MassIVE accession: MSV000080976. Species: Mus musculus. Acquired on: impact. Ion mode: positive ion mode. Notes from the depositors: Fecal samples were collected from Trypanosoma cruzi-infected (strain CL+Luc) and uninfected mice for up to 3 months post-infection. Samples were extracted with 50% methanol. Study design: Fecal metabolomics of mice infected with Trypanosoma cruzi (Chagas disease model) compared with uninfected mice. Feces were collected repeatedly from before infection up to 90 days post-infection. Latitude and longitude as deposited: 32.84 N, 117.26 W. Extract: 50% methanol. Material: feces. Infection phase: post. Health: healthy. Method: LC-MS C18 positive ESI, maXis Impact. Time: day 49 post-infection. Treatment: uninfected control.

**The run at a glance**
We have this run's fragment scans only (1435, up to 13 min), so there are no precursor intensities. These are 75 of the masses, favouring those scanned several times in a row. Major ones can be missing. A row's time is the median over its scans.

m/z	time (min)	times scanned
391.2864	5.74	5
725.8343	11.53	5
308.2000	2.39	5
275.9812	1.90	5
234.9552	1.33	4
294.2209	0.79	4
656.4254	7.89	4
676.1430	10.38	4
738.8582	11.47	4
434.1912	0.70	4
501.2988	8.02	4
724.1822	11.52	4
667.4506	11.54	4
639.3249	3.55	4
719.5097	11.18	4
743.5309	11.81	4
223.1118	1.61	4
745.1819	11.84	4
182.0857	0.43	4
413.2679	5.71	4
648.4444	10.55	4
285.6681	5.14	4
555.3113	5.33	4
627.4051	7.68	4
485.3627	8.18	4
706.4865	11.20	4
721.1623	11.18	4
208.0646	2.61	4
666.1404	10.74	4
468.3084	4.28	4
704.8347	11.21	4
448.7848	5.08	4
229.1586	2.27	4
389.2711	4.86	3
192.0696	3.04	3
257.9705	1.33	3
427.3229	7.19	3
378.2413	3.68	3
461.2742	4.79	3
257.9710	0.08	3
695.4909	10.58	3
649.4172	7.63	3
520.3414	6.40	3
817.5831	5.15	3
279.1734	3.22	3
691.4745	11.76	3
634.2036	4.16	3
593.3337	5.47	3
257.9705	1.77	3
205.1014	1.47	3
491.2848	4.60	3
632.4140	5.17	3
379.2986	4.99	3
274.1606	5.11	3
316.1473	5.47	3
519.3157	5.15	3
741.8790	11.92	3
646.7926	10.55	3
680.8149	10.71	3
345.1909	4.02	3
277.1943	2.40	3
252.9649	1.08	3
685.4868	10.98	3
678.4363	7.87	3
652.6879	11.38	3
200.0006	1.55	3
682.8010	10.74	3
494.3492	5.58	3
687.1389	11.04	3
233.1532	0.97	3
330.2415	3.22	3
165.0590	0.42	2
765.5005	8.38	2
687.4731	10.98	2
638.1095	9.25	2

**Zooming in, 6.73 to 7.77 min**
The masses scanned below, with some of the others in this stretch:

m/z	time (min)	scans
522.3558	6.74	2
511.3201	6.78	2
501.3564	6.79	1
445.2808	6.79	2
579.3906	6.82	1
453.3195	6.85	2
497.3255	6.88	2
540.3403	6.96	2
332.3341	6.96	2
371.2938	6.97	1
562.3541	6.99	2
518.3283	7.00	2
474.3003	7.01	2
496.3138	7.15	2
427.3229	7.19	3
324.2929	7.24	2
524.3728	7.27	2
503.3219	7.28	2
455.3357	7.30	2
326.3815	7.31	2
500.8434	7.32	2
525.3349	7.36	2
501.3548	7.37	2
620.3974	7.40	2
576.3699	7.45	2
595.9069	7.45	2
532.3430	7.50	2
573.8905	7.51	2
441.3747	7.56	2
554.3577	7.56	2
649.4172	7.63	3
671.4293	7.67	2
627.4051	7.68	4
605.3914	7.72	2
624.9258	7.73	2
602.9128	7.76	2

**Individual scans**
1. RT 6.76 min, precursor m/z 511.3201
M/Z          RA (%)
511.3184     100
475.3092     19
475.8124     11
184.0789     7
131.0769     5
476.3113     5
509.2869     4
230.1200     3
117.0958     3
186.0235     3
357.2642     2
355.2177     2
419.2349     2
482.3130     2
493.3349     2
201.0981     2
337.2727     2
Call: Tentative composition C26H49NaO6P+. Another ion of the same compound would help confirm this.

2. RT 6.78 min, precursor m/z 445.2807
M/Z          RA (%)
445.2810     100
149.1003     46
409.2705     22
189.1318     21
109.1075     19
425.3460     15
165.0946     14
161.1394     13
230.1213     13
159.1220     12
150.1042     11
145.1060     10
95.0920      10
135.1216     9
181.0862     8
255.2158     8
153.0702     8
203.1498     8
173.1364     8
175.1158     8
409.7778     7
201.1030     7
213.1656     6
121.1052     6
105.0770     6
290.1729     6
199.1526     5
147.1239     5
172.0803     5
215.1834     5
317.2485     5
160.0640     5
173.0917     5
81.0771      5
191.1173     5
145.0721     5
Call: Small ions: 161.1394 C6H17N4O+, 147.1239 C5H15N4O+. No formula scored well. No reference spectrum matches.

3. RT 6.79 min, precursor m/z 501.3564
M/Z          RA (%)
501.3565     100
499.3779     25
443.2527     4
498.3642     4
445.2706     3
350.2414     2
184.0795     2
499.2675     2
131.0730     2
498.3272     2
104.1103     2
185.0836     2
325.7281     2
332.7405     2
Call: Tentative composition C29H50NaO5+. Another ion of the same compound would help confirm this.

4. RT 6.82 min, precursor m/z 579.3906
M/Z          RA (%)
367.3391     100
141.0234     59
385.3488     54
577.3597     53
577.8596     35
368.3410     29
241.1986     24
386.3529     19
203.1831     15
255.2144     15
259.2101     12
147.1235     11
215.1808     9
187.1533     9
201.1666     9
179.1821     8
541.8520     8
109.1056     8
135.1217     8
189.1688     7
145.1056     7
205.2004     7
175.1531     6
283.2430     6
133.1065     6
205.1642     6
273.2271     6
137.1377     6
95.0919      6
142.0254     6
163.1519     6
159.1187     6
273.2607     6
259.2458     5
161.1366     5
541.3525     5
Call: The ion is C33H55O8+.

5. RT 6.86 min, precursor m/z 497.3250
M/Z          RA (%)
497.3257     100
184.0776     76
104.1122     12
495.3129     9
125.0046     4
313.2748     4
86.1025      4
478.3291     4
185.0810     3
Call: Tentative composition C29H46NaO5+. A better scan would help confirm this.

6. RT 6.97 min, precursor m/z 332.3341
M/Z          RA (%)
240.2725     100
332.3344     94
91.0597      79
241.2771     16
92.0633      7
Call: Tentative composition C23H42N+. A better scan would help confirm this. Some main peaks are unassigned, so the spectrum may be mixed.

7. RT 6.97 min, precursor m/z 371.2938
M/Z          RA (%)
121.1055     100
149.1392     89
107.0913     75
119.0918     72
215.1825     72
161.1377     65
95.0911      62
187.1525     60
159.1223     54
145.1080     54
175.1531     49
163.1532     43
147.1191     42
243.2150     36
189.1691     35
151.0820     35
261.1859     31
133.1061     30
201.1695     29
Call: Tentative composition C25H39O2+. A better scan would help confirm this.

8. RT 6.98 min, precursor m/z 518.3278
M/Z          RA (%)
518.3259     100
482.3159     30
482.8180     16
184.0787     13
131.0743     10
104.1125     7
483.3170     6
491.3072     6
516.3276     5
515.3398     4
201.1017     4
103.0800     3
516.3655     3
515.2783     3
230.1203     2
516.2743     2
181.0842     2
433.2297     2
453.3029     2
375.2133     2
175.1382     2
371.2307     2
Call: Tentative composition C26H49NO7P+. A better scan would help confirm this.

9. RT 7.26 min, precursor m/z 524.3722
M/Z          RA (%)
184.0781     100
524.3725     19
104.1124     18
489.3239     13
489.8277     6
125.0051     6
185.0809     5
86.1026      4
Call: The ion is C26H55NO7P+. Class: Glycerophospholipids. A better scan would help confirm this.
Peak assignments:
524.3725: precursor
184.0781: C12H10NO+

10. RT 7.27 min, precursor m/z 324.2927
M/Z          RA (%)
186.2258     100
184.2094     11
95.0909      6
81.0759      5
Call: The ion is C20H38NO2+. Some main peaks are unassigned, so the spectrum may be mixed.

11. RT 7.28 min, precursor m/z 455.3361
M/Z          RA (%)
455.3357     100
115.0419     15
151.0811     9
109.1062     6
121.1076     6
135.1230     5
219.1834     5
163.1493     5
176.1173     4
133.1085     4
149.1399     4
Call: Tentative composition C24H48NaO6+. A better scan would help confirm this.

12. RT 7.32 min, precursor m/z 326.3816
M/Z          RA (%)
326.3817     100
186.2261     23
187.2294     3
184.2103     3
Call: The ion is C22H48N+. A better scan would help confirm this.

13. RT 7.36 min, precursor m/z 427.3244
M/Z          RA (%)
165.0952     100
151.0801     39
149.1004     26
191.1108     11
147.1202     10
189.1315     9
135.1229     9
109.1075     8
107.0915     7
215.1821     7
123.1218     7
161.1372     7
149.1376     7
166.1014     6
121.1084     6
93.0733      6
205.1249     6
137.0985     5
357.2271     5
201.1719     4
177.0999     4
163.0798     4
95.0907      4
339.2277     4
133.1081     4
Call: Tentative composition C28H43O3+. A better scan would help confirm this. Some main peaks are unassigned, so the spectrum may be mixed.

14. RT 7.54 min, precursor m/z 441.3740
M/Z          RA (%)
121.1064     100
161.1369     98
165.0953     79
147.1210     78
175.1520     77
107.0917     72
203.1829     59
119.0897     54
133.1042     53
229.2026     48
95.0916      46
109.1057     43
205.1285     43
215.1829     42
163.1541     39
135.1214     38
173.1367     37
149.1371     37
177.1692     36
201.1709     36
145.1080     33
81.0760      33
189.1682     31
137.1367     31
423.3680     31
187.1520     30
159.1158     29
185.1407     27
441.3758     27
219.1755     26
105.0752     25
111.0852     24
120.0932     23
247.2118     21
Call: The ion is C30H49O2+. Some main peaks are unassigned, so the spectrum may be mixed.

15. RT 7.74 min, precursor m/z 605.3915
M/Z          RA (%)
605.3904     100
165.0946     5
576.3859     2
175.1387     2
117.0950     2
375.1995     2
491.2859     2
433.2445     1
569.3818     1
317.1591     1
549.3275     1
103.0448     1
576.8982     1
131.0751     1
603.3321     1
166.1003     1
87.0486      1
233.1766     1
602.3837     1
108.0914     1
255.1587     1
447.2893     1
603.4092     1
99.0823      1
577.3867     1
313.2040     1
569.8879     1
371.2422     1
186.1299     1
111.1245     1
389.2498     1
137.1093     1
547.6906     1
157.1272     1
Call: Neutral losses: C4H8 to 549.3275. Small ions: 137.1093 C8H13N2+, 99.0823 C6H11O+. No formula scored well. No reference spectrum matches.

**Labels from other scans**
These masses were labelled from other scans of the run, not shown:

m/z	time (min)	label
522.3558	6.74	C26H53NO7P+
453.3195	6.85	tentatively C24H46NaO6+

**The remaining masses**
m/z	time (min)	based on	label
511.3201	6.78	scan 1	tentatively C26H49NaO6P+
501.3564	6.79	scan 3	tentatively C29H50NaO5+
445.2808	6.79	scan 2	unknown
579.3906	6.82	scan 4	probably C33H55O8+
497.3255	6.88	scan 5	tentatively C29H46NaO5+
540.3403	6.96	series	likely a PEG-type polymer or detergent, one of a series 44.026 Da apart in neutral mass
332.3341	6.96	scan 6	tentatively C23H42N+ (the spectrum may be mixed)
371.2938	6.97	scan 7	tentatively C25H39O2+
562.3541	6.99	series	likely a PEG-type polymer or detergent, one of a series 44.026 Da apart in neutral mass
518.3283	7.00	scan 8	tentatively C26H49NO7P+, in a PEG-type series, so probably a contaminant
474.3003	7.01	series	likely a PEG-type polymer or detergent, one of a series 44.026 Da apart in neutral mass
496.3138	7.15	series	likely a PEG-type polymer or detergent, one of a series 44.026 Da apart in neutral mass
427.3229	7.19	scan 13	tentatively C28H43O3+ (the spectrum may be mixed)
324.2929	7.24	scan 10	probably C20H38NO2+ (the spectrum may be mixed)
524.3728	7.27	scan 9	probably C26H55NO7P+
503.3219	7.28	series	likely a PEG-type polymer or detergent, one of a series 44.026 Da apart in neutral mass
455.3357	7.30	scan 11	tentatively C24H48NaO6+
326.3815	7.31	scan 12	probably C22H48N+
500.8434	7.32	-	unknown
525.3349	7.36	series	likely a PEG-type polymer or detergent, one of a series 44.026 Da apart in neutral mass
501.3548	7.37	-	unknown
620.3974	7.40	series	likely a PEG-type polymer or detergent, one of a series 44.026 Da apart in neutral mass
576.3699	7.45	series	likely a PEG-type polymer or detergent, one of a series 44.026 Da apart in neutral mass
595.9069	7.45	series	likely a PEG-type polymer or detergent, one of a series 44.026 Da apart in neutral mass
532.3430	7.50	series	likely a PEG-type polymer or detergent, one of a series 44.026 Da apart in neutral mass
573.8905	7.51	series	likely a PEG-type polymer or detergent, one of a series 44.026 Da apart in neutral mass
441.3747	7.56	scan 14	probably C30H49O2+ (the spectrum may be mixed)
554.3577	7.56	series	likely a PEG-type polymer or detergent, one of a series 44.026 Da apart in neutral mass
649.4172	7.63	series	likely a PEG-type polymer or detergent, one of a series 44.026 Da apart in neutral mass
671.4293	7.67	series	likely a PEG-type polymer or detergent, one of a series 44.026 Da apart in neutral mass
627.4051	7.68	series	likely a PEG-type polymer or detergent, one of a series 44.026 Da apart in neutral mass
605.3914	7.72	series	likely a PEG-type polymer or detergent, one of a series 44.026 Da apart in neutral mass
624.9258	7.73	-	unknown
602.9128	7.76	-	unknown